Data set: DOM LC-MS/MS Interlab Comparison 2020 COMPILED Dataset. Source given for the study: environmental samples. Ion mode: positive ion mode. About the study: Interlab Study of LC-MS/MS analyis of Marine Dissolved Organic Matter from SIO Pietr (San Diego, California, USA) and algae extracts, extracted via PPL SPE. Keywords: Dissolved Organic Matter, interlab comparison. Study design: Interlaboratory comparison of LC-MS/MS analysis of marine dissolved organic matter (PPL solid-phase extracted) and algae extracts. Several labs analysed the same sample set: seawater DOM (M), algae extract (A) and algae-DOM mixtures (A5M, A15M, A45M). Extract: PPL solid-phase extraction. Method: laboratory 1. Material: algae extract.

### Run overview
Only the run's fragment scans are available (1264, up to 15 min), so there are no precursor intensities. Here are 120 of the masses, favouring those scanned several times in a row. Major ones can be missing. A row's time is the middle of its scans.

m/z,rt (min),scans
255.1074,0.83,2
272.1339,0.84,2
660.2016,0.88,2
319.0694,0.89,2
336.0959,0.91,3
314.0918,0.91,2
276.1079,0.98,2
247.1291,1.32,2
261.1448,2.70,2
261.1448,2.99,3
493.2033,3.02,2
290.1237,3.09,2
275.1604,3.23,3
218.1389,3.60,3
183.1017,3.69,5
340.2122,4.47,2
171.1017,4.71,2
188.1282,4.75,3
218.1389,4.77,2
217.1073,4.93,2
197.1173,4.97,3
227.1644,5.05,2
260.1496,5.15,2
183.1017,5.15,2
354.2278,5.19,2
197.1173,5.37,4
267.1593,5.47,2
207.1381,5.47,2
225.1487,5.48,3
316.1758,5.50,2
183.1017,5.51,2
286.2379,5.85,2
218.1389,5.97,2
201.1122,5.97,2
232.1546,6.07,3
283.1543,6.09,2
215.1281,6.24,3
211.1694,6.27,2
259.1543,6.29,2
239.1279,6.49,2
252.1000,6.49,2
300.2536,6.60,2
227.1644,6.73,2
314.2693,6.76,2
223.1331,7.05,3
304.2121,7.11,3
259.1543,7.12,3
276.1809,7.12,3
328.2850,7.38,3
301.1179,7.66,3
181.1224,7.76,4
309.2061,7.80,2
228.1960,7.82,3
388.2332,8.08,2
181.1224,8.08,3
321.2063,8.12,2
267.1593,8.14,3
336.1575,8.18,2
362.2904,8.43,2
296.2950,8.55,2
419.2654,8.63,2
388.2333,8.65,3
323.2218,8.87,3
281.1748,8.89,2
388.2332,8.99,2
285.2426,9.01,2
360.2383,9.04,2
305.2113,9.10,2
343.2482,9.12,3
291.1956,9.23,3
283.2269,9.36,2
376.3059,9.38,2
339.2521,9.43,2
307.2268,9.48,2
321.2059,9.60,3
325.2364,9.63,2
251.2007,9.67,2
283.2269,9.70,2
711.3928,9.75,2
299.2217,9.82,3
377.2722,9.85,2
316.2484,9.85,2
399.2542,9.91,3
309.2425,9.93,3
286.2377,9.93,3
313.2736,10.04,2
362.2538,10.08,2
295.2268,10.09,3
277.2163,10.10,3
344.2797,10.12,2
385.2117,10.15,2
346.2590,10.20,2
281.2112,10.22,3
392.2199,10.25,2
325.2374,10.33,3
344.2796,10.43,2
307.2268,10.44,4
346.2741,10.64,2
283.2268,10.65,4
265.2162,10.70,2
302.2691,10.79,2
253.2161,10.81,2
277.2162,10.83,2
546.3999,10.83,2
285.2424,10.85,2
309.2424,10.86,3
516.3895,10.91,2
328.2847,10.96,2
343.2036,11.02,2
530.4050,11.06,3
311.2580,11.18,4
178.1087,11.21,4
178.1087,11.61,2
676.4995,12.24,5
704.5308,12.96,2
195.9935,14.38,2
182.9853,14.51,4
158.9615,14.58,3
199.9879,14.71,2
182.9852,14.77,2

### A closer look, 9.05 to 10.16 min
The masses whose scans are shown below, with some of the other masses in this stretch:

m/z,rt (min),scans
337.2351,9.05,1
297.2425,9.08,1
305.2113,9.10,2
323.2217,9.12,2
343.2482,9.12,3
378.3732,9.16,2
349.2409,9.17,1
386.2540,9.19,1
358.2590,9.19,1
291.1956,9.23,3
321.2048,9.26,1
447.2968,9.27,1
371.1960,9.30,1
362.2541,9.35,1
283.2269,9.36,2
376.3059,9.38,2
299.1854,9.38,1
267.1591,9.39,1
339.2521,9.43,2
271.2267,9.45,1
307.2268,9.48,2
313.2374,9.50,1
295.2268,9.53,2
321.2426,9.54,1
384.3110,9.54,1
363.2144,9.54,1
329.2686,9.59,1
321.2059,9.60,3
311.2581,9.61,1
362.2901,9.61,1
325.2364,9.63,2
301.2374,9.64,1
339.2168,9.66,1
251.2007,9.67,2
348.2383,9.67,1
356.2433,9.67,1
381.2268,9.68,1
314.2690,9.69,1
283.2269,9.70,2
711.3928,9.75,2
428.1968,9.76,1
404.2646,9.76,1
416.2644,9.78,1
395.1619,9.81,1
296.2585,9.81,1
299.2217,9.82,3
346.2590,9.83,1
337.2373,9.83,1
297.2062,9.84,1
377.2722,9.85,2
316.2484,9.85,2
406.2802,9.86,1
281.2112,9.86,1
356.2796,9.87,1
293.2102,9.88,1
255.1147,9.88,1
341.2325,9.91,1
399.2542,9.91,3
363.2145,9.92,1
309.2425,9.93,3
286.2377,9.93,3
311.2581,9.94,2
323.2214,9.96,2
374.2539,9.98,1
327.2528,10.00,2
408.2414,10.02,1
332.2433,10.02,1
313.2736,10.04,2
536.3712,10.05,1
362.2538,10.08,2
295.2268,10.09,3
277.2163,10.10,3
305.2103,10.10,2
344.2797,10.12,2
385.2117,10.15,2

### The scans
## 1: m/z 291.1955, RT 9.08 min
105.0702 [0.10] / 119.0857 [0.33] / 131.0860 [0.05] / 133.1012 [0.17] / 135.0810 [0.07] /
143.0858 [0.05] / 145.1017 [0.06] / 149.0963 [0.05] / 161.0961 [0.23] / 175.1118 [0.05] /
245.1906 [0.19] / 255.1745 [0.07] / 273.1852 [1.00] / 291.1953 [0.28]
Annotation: Level 3: related to the [M+H-H2O]+ ion of Prostaglandin A1, CCCCCC(O)C=CC1C=CC(=O)C1CCCCCCC(=O)O, with -C2H4 (-28.0313 Da). Ion formula C18H27O3+. The formula is firmer than the structure.
Peak formulas, by exact mass:
m/z 105.0702 C8H9+
m/z 119.0857 C9H11+
m/z 131.0860 C10H11+
m/z 133.1012 C10H13+
m/z 135.0810 C9H11O+
m/z 143.0858 C11H11+
m/z 145.1017 C11H13+
m/z 161.0961 C11H13O+
m/z 175.1118 C12H15O+
m/z 245.1906 C17H25O+ (CH2O2 lost)
m/z 255.1745 C18H23O+ (2 H2O lost)
m/z 273.1852 C18H25O2+ (H2O lost)
m/z 291.1953 C18H27O3+ (precursor)

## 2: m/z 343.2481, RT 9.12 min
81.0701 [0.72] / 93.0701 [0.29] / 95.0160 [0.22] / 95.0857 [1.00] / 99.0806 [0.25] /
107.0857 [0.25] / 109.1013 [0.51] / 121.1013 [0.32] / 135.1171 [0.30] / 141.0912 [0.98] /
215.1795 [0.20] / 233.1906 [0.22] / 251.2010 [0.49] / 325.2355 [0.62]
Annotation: Ion C19H35O5+, likely [M+H]+ of C19H34O5; structure open. (p = 0.84).
Peak formulas, by exact mass:
m/z 81.0701 C6H9+
m/z 93.0701 C7H9+
m/z 95.0857 C7H11+
m/z 99.0806 C6H11O+
m/z 107.0857 C8H11+
m/z 109.1013 C8H13+
m/z 135.1171 C10H15+
m/z 141.0912 C8H13O2+
m/z 215.1795 C16H23+
m/z 233.1906 C16H25O+
m/z 251.2010 C16H27O2+ (C3H8O3 lost)

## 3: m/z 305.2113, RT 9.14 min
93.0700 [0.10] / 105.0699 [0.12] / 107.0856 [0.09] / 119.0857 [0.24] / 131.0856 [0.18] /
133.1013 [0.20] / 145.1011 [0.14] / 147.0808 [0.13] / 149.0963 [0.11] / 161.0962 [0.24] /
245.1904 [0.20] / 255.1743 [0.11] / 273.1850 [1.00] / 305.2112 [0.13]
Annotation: Ion formula C19H29O3+; adduct and structure open. (p = 1.00).
Peak formulas, by exact mass:
m/z 93.0700 C7H9+
m/z 105.0699 C8H9+
m/z 107.0856 C8H11+
m/z 119.0857 C9H11+
m/z 131.0856 C10H11+
m/z 133.1013 C10H13+
m/z 145.1011 C11H13+
m/z 147.0808 C10H11O+
m/z 149.0963 C10H13O+
m/z 161.0962 C11H13O+
m/z 245.1904 C17H25O+ (C2H4O2 lost)
m/z 255.1743 C18H23O+
m/z 273.1850 C18H25O2+ (CH4O lost)
m/z 305.2112 C19H29O3+ (precursor)

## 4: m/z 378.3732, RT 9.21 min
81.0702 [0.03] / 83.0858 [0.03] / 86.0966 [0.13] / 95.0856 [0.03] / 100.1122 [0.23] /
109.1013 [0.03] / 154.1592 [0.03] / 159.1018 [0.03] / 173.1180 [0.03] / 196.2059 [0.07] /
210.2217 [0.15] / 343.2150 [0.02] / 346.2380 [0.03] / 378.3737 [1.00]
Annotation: Ion formula C25H48NO+; adduct and structure open. (p = 0.99).
Peak formulas, by exact mass:
m/z 81.0702 C6H9+
m/z 83.0858 C6H11+
m/z 86.0966 C5H12N+
m/z 95.0856 C7H11+
m/z 100.1122 C6H14N+
m/z 109.1013 C8H13+
m/z 154.1592 C10H20N+
m/z 196.2059 C13H26N+
m/z 210.2217 C14H28N+
m/z 378.3737 C25H48NO+ (precursor)

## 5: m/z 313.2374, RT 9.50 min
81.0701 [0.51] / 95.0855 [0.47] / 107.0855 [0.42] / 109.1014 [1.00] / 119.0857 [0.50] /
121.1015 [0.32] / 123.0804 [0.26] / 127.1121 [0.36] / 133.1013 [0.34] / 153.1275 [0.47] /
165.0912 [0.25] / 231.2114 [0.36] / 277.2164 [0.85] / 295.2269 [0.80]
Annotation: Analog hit: FA 18:2;O3 | [M+H-H2O]+ | delta +2.0157 | +H2. Ion formula C18H33O4+. The link is tentative.
Peak formulas, by exact mass:
m/z 81.0701 C6H9+
m/z 95.0855 C7H11+
m/z 107.0855 C8H11+
m/z 109.1014 C8H13+
m/z 119.0857 C9H11+
m/z 123.0804 C8H11O+
m/z 127.1121 C8H15O+
m/z 133.1013 C10H13+
m/z 153.1275 C10H17O+
m/z 231.2114 C17H27+
m/z 277.2164 C18H29O2+ (2 H2O lost)
m/z 295.2269 C18H31O3+ (H2O lost)

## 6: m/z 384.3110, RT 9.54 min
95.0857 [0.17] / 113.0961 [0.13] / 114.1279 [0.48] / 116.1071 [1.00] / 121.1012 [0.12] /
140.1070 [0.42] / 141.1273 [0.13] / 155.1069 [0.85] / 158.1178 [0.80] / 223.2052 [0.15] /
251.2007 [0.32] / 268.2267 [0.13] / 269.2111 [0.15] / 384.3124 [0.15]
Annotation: Tentative composition C22H42NO4+. (p = 0.79).
Peak formulas, by exact mass:
m/z 95.0857 C7H11+
m/z 113.0961 C7H13O+
m/z 114.1279 C7H16N+
m/z 116.1071 C6H14NO+
m/z 140.1070 C8H14NO+
m/z 141.1273 C9H17O+
m/z 155.1069 C9H15O2+
m/z 158.1178 C8H16NO2+
m/z 223.2052 C15H27O+
m/z 251.2007 C16H27O2+
m/z 268.2267 C16H30NO2+
m/z 269.2111 C16H29O3+
m/z 384.3124 C22H42NO4+ (precursor)

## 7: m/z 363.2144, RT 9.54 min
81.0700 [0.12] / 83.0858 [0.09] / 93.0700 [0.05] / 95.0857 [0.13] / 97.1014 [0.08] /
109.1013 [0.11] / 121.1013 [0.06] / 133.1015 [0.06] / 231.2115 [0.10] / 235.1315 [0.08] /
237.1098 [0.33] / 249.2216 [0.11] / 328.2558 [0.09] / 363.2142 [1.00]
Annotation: Tentative composition C19H32NaO5+. This ion alone may not settle the call. (p = 0.86).
Peak formulas, by exact mass:
m/z 81.0700 C6H9+
m/z 83.0858 C6H11+
m/z 93.0700 C7H9+
m/z 95.0857 C7H11+
m/z 97.1014 C7H13+
m/z 109.1013 C8H13+
m/z 133.1015 C10H13+
m/z 231.2115 C17H27+
m/z 235.1315 C12H20NaO3+
m/z 237.1098 C11H18NaO4+
m/z 249.2216 C17H29O+
m/z 363.2142 C19H32NaO5+ (precursor)

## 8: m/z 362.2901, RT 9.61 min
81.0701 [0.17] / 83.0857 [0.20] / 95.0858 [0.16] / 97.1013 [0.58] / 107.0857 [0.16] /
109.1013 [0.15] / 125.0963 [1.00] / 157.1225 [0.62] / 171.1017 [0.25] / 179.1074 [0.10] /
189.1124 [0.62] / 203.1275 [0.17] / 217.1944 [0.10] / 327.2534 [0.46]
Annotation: Ion C19H40NO5+, likely [M+NH4]+ of C19H36O5; structure open. (p = 0.98).
Possible structures for C19H36O5 [M+NH4]+ (probability):
9-(10-hydroxydecoxy)-9-oxononanoic acid, O=C(O)CCCCCCCC(=O)OCCCCCCCCCCO: 0.07
10-(9-hydroxynonoxy)-10-oxodecanoic acid, O=C(O)CCCCCCCCC(=O)OCCCCCCCCCO: 0.05
methyl 8-(5-octyl-1,2,4-trioxolan-3-yl)octanoate, CCCCCCCCC1OOC(CCCCCCCC(=O)OC)O1: 0.04
none of these: 0.84
Peak formulas, by exact mass:
m/z 81.0701 C6H9+
m/z 83.0857 C6H11+
m/z 95.0858 C7H11+
m/z 97.1013 C7H13+
m/z 107.0857 C8H11+
m/z 109.1013 C8H13+
m/z 125.0963 C8H13O+
m/z 157.1225 C9H17O2+
m/z 171.1017 C9H15O3+
m/z 179.1074 C11H15O2+
m/z 189.1124 C9H17O4+
m/z 203.1275 C10H19O4+
m/z 217.1944 C16H25+
m/z 327.2534 C19H35O4+ (H2O + NH3 lost)

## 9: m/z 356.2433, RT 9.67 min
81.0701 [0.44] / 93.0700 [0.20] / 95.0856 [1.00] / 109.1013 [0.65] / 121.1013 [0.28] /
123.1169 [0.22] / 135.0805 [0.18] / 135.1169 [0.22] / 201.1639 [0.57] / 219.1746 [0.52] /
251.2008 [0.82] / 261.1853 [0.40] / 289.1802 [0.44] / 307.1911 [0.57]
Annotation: Ion formula C19H34NO5+; adduct and structure open. (p = 1.00).
Peak formulas, by exact mass:
m/z 81.0701 C6H9+
m/z 93.0700 C7H9+
m/z 95.0856 C7H11+
m/z 109.1013 C8H13+
m/z 123.1169 C9H15+
m/z 135.0805 C9H11O+
m/z 135.1169 C10H15+
m/z 219.1746 C15H23O+
m/z 251.2008 C16H27O2+
m/z 261.1853 C17H25O2+
m/z 289.1802 C18H25O3+
m/z 307.1911 C18H27O4+

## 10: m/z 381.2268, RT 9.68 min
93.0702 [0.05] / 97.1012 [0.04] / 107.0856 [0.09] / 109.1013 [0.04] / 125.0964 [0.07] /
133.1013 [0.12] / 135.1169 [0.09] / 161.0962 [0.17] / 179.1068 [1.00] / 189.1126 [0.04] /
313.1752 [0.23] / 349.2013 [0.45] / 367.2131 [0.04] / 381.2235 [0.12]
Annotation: Tentative composition C21H33O6+. (p = 0.65).
Peak formulas, by exact mass:
m/z 93.0702 C7H9+
m/z 97.1012 C7H13+
m/z 107.0856 C8H11+
m/z 125.0964 C8H13O+
m/z 133.1013 C10H13+
m/z 135.1169 C10H15+
m/z 161.0962 C11H13O+
m/z 179.1068 C11H15O2+
m/z 349.2013 C20H29O5+ (CH4O lost)
m/z 367.2131 C20H31O6+ (CH2 lost)
m/z 381.2235 C21H33O6+ (precursor)

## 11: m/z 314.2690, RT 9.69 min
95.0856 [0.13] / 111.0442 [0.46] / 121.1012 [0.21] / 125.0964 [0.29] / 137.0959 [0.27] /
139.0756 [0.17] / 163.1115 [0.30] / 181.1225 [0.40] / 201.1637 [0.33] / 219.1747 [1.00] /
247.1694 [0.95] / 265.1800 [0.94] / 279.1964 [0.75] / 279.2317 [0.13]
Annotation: Precursor loses H2O + NH3 to 279.2317. Fragments with one fitting formula: 125.0964 C8H13O+, 111.0442 C6H7O2+, 95.0856 C7H11+.

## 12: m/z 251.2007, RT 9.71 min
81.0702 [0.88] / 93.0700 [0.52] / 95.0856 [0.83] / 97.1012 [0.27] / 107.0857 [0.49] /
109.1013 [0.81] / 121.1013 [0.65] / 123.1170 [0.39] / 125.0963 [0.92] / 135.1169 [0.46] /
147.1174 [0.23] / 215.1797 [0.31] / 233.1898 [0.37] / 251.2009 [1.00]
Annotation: Ion formula C16H27O2+; adduct and structure open. (p = 1.00).
Peak formulas, by exact mass:
m/z 81.0702 C6H9+
m/z 93.0700 C7H9+
m/z 95.0856 C7H11+
m/z 97.1012 C7H13+
m/z 107.0857 C8H11+
m/z 109.1013 C8H13+
m/z 123.1170 C9H15+
m/z 125.0963 C8H13O+
m/z 135.1169 C10H15+
m/z 147.1174 C11H15+
m/z 215.1797 C16H23+ (2 H2O lost)
m/z 233.1898 C16H25O+ (H2O lost)
m/z 251.2009 C16H27O2+ (precursor)

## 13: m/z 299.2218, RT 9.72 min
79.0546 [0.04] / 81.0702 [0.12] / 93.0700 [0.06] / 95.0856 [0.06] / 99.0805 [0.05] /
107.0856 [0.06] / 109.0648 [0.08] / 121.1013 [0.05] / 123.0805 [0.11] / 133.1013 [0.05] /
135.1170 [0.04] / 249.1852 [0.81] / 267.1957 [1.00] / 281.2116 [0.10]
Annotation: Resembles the [M+H]+ spectrum of FA 14:1 methyl ester (m/z 241.2162); the precursor differs by +C2H2O2. Formula C17H30O4, [M+H]+. The link is tentative.
Peak formulas, by exact mass:
m/z 79.0546 C6H7+
m/z 81.0702 C6H9+
m/z 93.0700 C7H9+
m/z 95.0856 C7H11+
m/z 99.0805 C6H11O+
m/z 107.0856 C8H11+
m/z 135.1170 C10H15+
m/z 249.1852 C16H25O2+
m/z 267.1957 C16H27O3+ (CH4O lost)

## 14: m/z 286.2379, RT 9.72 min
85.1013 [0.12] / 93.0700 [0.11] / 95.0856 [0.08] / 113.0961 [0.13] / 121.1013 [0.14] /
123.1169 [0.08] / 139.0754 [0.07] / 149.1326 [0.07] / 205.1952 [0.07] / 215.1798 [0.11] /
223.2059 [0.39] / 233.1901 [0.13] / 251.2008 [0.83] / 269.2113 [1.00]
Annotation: Ion formula C16H32NO3+; adduct and structure open. (p = 1.00).
Peak formulas, by exact mass:
m/z 85.1013 C6H13+
m/z 93.0700 C7H9+
m/z 95.0856 C7H11+
m/z 113.0961 C7H13O+
m/z 123.1169 C9H15+
m/z 139.0754 C8H11O2+
m/z 149.1326 C11H17+
m/z 205.1952 C15H25+
m/z 215.1798 C16H23+
m/z 223.2059 C15H27O+ (CH5NO2 lost)
m/z 233.1901 C16H25O+ (2 H2O + NH3 lost)
m/z 251.2008 C16H27O2+ (H2O + NH3 lost)
m/z 269.2113 C16H29O3+ (NH3 lost)

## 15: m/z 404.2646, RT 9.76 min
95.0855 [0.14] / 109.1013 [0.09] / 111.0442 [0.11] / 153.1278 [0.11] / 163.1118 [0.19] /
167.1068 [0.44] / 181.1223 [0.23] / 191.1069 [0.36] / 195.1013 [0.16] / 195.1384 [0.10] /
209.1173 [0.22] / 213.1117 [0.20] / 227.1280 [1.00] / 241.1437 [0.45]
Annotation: Ion C20H38NO7+, likely [M+NH4]+ of C20H34O7; structure open. (p = 0.97).
Peak formulas, by exact mass:
m/z 95.0855 C7H11+
m/z 109.1013 C8H13+
m/z 111.0442 C6H7O2+
m/z 153.1278 C10H17O+
m/z 163.1118 C11H15O+
m/z 167.1068 C10H15O2+
m/z 181.1223 C11H17O2+
m/z 191.1069 C12H15O2+
m/z 195.1013 C11H15O3+
m/z 195.1384 C12H19O2+
m/z 209.1173 C12H17O3+
m/z 213.1117 C11H17O4+
m/z 227.1280 C12H19O4+
m/z 241.1437 C13H21O4+

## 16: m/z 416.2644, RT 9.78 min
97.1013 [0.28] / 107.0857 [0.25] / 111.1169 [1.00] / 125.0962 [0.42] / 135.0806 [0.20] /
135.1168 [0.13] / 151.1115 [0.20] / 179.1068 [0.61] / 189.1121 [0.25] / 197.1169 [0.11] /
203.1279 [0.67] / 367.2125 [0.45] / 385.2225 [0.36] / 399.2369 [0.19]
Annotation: Ion C21H38NO7+, likely [M+NH4]+ of C21H34O7; structure open. (p = 0.80).
Peak formulas, by exact mass:
m/z 97.1013 C7H13+
m/z 107.0857 C8H11+
m/z 111.1169 C8H15+
m/z 125.0962 C8H13O+
m/z 135.0806 C9H11O+
m/z 135.1168 C10H15+
m/z 151.1115 C10H15O+
m/z 179.1068 C11H15O2+
m/z 189.1121 C9H17O4+
m/z 197.1169 C11H17O3+
m/z 203.1279 C10H19O4+
m/z 367.2125 C20H31O6+
m/z 385.2225 C20H33O7+ (CH5N lost)
m/z 399.2369 C21H35O7+ (NH3 lost)

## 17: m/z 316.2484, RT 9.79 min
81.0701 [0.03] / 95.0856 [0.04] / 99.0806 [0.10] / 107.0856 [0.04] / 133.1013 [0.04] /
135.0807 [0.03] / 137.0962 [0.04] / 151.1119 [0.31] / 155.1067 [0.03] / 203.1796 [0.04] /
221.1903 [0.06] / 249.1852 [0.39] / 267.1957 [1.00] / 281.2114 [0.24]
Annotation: Comes out with scan 13, and together they fit one molecule, C17H30O4, as [M+H]+ there and [M+NH4]+ here. So this ion is probably C17H34NO4+.
Peak formulas, by exact mass:
m/z 99.0806 C6H11O+
m/z 133.1013 C10H13+
m/z 137.0962 C9H13O+
m/z 151.1119 C10H15O+
m/z 203.1796 C15H23+
m/z 221.1903 C15H25O+
m/z 249.1852 C16H25O2+
m/z 267.1957 C16H27O3+
m/z 281.2114 C17H29O3+ (H2O + NH3 lost)

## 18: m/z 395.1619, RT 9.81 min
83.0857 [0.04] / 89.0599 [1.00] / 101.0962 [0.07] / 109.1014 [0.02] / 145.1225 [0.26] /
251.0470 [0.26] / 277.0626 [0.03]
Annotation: Ion C20H28O6P+, likely [M+H]+ of C20H27O6P; structure open. (p = 0.95). Class: Organic phosphoric acids and derivatives.
Possible structures for C20H27O6P [M+H]+ (probability):
CCCCOCCOCCOP(=O)(Oc1ccccc1)Oc1ccccc1 (in silico): 0.20
none of these: 0.80
Peak formulas, by exact mass:
m/z 89.0599 C4H9O2+
m/z 101.0962 C6H13O+
m/z 145.1225 C8H17O2+
m/z 251.0470 C12H12O4P+

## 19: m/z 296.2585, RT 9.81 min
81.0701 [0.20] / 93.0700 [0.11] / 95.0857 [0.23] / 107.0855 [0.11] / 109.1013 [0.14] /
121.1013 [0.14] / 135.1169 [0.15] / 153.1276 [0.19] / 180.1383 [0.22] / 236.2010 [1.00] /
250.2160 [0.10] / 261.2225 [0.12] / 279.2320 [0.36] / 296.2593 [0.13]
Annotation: Ion formula C18H34NO2+; adduct and structure open. (p = 0.98).
Peak formulas, by exact mass:
m/z 81.0701 C6H9+
m/z 93.0700 C7H9+
m/z 95.0857 C7H11+
m/z 107.0855 C8H11+
m/z 109.1013 C8H13+
m/z 135.1169 C10H15+
m/z 153.1276 C10H17O+
m/z 180.1383 C11H18NO+
m/z 236.2010 C15H26NO+ (C3H8O lost)
m/z 250.2160 C16H28NO+ (C2H6O lost)
m/z 261.2225 C18H29O+ (H2O + NH3 lost)
m/z 279.2320 C18H31O2+ (NH3 lost)
m/z 296.2593 C18H34NO2+ (precursor)

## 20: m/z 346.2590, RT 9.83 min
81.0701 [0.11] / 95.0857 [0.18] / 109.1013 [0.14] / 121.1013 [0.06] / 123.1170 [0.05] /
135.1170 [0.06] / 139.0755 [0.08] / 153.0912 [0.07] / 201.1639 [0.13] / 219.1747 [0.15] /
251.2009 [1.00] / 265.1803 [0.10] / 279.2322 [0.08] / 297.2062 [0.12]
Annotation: Ion formula C18H36NO5+; adduct and structure open. (p = 1.00).
Peak formulas, by exact mass:
m/z 81.0701 C6H9+
m/z 95.0857 C7H11+
m/z 109.1013 C8H13+
m/z 123.1170 C9H15+
m/z 135.1170 C10H15+
m/z 139.0755 C8H11O2+
m/z 153.0912 C9H13O2+
m/z 201.1639 C15H21+
m/z 219.1747 C15H23O+
m/z 251.2009 C16H27O2+
m/z 265.1803 C16H25O3+
m/z 297.2062 C17H29O4+

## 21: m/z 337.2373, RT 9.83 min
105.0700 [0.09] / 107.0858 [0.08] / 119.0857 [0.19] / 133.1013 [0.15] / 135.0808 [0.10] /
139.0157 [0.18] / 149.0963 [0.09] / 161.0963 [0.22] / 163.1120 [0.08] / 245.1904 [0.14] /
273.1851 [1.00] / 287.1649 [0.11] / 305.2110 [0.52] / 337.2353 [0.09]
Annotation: Ion C20H33O4+, likely [M+H]+ of C20H32O4; structure open. (p = 0.95).
Peak formulas, by exact mass:
m/z 105.0700 C8H9+
m/z 107.0858 C8H11+
m/z 119.0857 C9H11+
m/z 133.1013 C10H13+
m/z 135.0808 C9H11O+
m/z 149.0963 C10H13O+
m/z 161.0963 C11H13O+
m/z 163.1120 C11H15O+
m/z 245.1904 C17H25O+ (C3H8O3 lost)
m/z 273.1851 C18H25O2+
m/z 305.2110 C19H29O3+ (CH4O lost)
m/z 337.2353 C20H33O4+ (precursor)

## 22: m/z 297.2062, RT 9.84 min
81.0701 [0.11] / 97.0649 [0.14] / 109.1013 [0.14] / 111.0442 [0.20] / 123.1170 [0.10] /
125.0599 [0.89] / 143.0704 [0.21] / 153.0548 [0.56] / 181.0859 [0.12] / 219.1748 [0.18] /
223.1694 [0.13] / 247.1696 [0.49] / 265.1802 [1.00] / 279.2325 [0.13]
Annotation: Ion formula C17H29O4+; adduct and structure open. (p = 0.97).
Peak formulas, by exact mass:
m/z 81.0701 C6H9+
m/z 97.0649 C6H9O+
m/z 109.1013 C8H13+
m/z 111.0442 C6H7O2+
m/z 123.1170 C9H15+
m/z 125.0599 C7H9O2+
m/z 143.0704 C7H11O3+
m/z 153.0548 C8H9O3+
m/z 181.0859 C10H13O3+
m/z 219.1748 C15H23O+ (C2H6O3 lost)
m/z 223.1694 C14H23O2+ (C3H6O2 lost)
m/z 247.1696 C16H23O2+
m/z 265.1802 C16H25O3+ (CH4O lost)

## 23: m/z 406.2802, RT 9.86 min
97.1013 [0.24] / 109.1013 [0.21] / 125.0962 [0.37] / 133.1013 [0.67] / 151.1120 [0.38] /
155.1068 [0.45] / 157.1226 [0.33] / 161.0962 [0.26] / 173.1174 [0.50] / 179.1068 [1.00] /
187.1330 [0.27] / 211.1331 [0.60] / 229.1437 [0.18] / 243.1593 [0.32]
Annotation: Ion C20H40NO7+, likely [M+NH4]+ of C20H36O7; structure open. (p = 0.96).
Peak formulas, by exact mass:
m/z 97.1013 C7H13+
m/z 109.1013 C8H13+
m/z 125.0962 C8H13O+
m/z 133.1013 C10H13+
m/z 151.1120 C10H15O+
m/z 155.1068 C9H15O2+
m/z 157.1226 C9H17O2+
m/z 161.0962 C11H13O+
m/z 173.1174 C9H17O3+
m/z 179.1068 C11H15O2+
m/z 187.1330 C10H19O3+
m/z 211.1331 C12H19O3+
m/z 229.1437 C12H21O4+
m/z 243.1593 C13H23O4+

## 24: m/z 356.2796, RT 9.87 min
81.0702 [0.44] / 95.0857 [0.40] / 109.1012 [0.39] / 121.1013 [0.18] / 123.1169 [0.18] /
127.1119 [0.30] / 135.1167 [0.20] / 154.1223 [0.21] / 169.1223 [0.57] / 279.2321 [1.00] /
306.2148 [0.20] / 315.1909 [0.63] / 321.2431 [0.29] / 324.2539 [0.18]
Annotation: Ion formula C20H38NO4+; adduct and structure open. (p = 1.00).
Peak formulas, by exact mass:
m/z 81.0702 C6H9+
m/z 95.0857 C7H11+
m/z 109.1012 C8H13+
m/z 123.1169 C9H15+
m/z 127.1119 C8H15O+
m/z 135.1167 C10H15+
m/z 154.1223 C9H16NO+
m/z 169.1223 C10H17O2+
m/z 279.2321 C18H31O2+ (C2H7NO2 lost)
m/z 321.2431 C20H33O3+ (H2O + NH3 lost)
m/z 324.2539 C19H34NO3+ (CH4O lost)

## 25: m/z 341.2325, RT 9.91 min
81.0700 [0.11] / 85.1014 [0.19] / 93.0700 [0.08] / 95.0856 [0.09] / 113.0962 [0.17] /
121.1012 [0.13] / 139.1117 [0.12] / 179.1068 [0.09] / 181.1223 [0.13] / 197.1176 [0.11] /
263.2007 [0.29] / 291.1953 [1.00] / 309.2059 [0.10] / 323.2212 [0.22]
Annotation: Ion formula C19H33O5+; adduct and structure open. (p = 0.99).
Peak formulas, by exact mass:
m/z 81.0700 C6H9+
m/z 85.1014 C6H13+
m/z 93.0700 C7H9+
m/z 95.0856 C7H11+
m/z 113.0962 C7H13O+
m/z 139.1117 C9H15O+
m/z 179.1068 C11H15O2+
m/z 181.1223 C11H17O2+
m/z 197.1176 C11H17O3+
m/z 263.2007 C17H27O2+ (C2H6O3 lost)
m/z 291.1953 C18H27O3+
m/z 309.2059 C18H29O4+ (CH4O lost)
m/z 323.2212 C19H31O4+ (H2O lost)

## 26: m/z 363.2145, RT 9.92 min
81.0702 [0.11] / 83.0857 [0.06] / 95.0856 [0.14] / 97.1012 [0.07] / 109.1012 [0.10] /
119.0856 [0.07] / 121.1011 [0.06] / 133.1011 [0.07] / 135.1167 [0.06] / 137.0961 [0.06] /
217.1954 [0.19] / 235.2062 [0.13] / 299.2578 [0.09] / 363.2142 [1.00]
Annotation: Ion formula C19H32NaO5+; adduct and structure open. This ion alone may not settle the call. (p = 0.96).
Peak formulas, by exact mass:
m/z 81.0702 C6H9+
m/z 83.0857 C6H11+
m/z 95.0856 C7H11+
m/z 97.1012 C7H13+
m/z 109.1012 C8H13+
m/z 119.0856 C9H11+
m/z 133.1011 C10H13+
m/z 135.1167 C10H15+
m/z 137.0961 C9H13O+
m/z 217.1954 C16H25+
m/z 235.2062 C16H27O+
m/z 363.2142 C19H32NaO5+ (precursor)

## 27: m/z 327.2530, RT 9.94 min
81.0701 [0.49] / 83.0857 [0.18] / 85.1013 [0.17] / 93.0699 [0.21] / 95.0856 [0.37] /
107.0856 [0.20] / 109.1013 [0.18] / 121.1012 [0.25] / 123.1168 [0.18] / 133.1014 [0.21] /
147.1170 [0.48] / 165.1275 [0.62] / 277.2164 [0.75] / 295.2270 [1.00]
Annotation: Ion C19H35O4+, likely [M+H]+ of C19H34O4; structure open. (p = 0.96). Class: Fatty Acyls.
Possible structures for C19H34O4 [M+H]+ (probability):
methyl 9,12-dioxooctadecanoate, CCCCCCC(=O)CCC(=O)CCCCCCCC(=O)OC: 0.22
methyl 8,11-dioxooctadecanoate, CCCCCCCC(=O)CCC(=O)CCCCCCC(=O)OC: 0.03
none of these: 0.75
Peak formulas, by exact mass:
m/z 81.0701 C6H9+
m/z 83.0857 C6H11+
m/z 85.1013 C6H13+
m/z 93.0699 C7H9+
m/z 95.0856 C7H11+
m/z 107.0856 C8H11+
m/z 109.1013 C8H13+
m/z 123.1168 C9H15+
m/z 133.1014 C10H13+
m/z 147.1170 C11H15+
m/z 165.1275 C11H17O+
m/z 277.2164 C18H29O2+
m/z 295.2270 C18H31O3+ (CH4O lost)

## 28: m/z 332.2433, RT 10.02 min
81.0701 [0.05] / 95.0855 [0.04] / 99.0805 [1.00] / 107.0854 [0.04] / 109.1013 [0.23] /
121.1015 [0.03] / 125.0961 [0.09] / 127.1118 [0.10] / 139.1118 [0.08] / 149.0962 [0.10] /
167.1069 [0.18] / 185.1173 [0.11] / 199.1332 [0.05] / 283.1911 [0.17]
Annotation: Ion formula C17H34NO5+; adduct and structure open. (p = 0.92).
Peak formulas, by exact mass:
m/z 81.0701 C6H9+
m/z 95.0855 C7H11+
m/z 99.0805 C6H11O+
m/z 109.1013 C8H13+
m/z 125.0961 C8H13O+
m/z 127.1118 C8H15O+
m/z 139.1118 C9H15O+
m/z 149.0962 C10H13O+
m/z 167.1069 C10H15O2+
m/z 185.1173 C10H17O3+
m/z 199.1332 C11H19O3+
m/z 283.1911 C16H27O4+

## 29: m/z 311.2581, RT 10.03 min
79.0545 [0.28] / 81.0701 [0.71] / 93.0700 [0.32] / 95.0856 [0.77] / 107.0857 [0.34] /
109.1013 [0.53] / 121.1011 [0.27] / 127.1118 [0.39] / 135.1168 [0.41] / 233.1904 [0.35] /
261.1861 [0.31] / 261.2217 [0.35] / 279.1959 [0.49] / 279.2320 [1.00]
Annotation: Ion formula C19H35O3+; adduct and structure open. (p = 1.00).
Peak formulas, by exact mass:
m/z 79.0545 C6H7+
m/z 81.0701 C6H9+
m/z 93.0700 C7H9+
m/z 95.0856 C7H11+
m/z 107.0857 C8H11+
m/z 109.1013 C8H13+
m/z 127.1118 C8H15O+
m/z 135.1168 C10H15+
m/z 233.1904 C16H25O+
m/z 261.2217 C18H29O+
m/z 279.2320 C18H31O2+ (CH4O lost)

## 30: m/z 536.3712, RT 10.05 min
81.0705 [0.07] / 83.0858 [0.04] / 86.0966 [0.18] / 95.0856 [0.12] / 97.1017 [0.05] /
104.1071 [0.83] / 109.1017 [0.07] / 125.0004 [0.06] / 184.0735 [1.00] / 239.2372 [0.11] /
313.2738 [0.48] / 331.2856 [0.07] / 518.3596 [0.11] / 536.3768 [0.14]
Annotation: Level 3: LPC 19:1 | C27H54NO7P | [M+H]+.
Peak formulas, by exact mass:
m/z 81.0705 C6H9+
m/z 83.0858 C6H11+
m/z 86.0966 C5H12N+
m/z 95.0856 C7H11+
m/z 97.1017 C7H13+
m/z 104.1071 C5H14NO+
m/z 109.1017 C8H13+
m/z 125.0004 C2H6O4P+
m/z 184.0735 C5H15NO4P+
m/z 239.2372 C16H31O+
m/z 313.2738 C19H37O3+
m/z 331.2856 C19H39O4+
m/z 518.3596 C27H53NO6P+ (H2O lost)
m/z 536.3768 C27H55NO7P+ (precursor)

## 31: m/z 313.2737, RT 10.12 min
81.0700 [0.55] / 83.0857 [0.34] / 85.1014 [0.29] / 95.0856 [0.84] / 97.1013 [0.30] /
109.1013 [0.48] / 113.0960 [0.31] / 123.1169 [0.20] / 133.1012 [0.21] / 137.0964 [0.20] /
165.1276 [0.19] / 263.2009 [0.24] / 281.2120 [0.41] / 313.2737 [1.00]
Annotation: Ion formula C19H37O3+; adduct and structure open. (p = 1.00).
Peak formulas, by exact mass:
m/z 81.0700 C6H9+
m/z 83.0857 C6H11+
m/z 85.1014 C6H13+
m/z 95.0856 C7H11+
m/z 97.1013 C7H13+
m/z 109.1013 C8H13+
m/z 113.0960 C7H13O+
m/z 123.1169 C9H15+
m/z 133.1012 C10H13+
m/z 137.0964 C9H13O+
m/z 165.1276 C11H17O+
m/z 313.2737 C19H37O3+ (precursor)

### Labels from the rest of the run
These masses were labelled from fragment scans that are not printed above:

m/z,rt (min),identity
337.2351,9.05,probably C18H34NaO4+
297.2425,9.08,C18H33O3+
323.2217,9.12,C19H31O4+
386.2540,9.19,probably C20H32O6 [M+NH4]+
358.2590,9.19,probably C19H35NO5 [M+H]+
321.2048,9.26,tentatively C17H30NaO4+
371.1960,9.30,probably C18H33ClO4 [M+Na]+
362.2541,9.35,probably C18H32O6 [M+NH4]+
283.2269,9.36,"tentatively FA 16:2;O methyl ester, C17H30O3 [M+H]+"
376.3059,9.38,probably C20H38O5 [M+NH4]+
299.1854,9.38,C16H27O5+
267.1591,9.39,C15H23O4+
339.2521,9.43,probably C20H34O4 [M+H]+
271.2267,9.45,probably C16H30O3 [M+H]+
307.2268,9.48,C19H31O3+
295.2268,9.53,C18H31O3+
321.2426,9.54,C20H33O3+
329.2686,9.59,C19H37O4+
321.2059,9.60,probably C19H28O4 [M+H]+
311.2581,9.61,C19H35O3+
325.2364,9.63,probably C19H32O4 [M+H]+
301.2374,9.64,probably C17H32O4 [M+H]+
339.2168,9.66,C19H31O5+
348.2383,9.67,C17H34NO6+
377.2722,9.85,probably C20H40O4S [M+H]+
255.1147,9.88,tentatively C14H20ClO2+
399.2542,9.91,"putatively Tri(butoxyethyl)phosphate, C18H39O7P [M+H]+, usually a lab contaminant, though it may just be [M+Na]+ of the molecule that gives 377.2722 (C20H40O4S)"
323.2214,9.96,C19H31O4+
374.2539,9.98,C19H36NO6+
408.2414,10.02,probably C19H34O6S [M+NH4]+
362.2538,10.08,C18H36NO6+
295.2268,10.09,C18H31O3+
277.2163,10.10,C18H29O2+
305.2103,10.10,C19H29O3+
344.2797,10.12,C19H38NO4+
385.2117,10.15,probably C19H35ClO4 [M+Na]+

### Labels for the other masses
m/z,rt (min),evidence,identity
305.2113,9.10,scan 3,C19H29O3+
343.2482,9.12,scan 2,probably C19H34O5 [M+H]+
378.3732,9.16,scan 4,C25H48NO+
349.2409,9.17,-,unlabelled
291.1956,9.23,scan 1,C18H27O3+
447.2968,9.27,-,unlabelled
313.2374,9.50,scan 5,C18H33O4+
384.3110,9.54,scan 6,tentatively C22H42NO4+
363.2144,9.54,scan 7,tentatively C19H32NaO5+
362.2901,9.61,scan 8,probably C19H36O5 [M+NH4]+
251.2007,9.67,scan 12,C16H27O2+
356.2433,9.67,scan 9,C19H34NO5+
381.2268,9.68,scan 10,tentatively C21H33O6+
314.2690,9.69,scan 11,unlabelled
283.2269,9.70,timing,probably [M+H-H2O]+ of the molecule that gives 301.2374 (C17H32O4)
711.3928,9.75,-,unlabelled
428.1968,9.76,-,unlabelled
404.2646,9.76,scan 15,probably C20H34O7 [M+NH4]+
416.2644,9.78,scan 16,probably C21H34O7 [M+NH4]+
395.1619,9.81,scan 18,probably C20H27O6P [M+H]+
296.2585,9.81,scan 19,C18H34NO2+
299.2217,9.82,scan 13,probably C17H30O4 [M+H]+
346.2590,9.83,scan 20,C18H36NO5+
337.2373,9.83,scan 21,probably C20H32O4 [M+H]+
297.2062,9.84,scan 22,C17H29O4+
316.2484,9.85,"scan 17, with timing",probably [M+NH4]+ of the molecule that gives 299.2217 (C17H30O4)
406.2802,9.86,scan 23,probably C20H36O7 [M+NH4]+
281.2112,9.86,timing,probably [M+H-H2O]+ of the molecule that gives 299.2217 (C17H30O4)
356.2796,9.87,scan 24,C20H38NO4+
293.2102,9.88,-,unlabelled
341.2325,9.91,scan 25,C19H33O5+
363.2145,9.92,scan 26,probably C19H32NaO5+
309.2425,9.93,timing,probably [M+H-H2O]+ of the molecule that gives 327.2528 (C19H34O4)
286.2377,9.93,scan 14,C16H32NO3+
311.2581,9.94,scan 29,C19H35O3+
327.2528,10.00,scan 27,probably C19H34O4 [M+H]+
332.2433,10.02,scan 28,C17H34NO5+
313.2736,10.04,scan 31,C19H37O3+
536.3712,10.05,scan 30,"LPC 19:1, C27H54NO7P [M+H]+"

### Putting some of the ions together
- At 9.64 min, 2 masses probably come from one molecule, C17H32O4: 301.2374 [M+H]+ and 283.2269 [M+H-H2O]+.
- At 9.82 min, 3 masses probably come from one molecule, C17H30O4: 299.2217 [M+H]+, 316.2484 [M+NH4]+ and 281.2112 [M+H-H2O]+.
- At 10.00 min, 2 masses probably come from one molecule, C19H34O4: 327.2528 [M+H]+ and 309.2425 [M+H-H2O]+.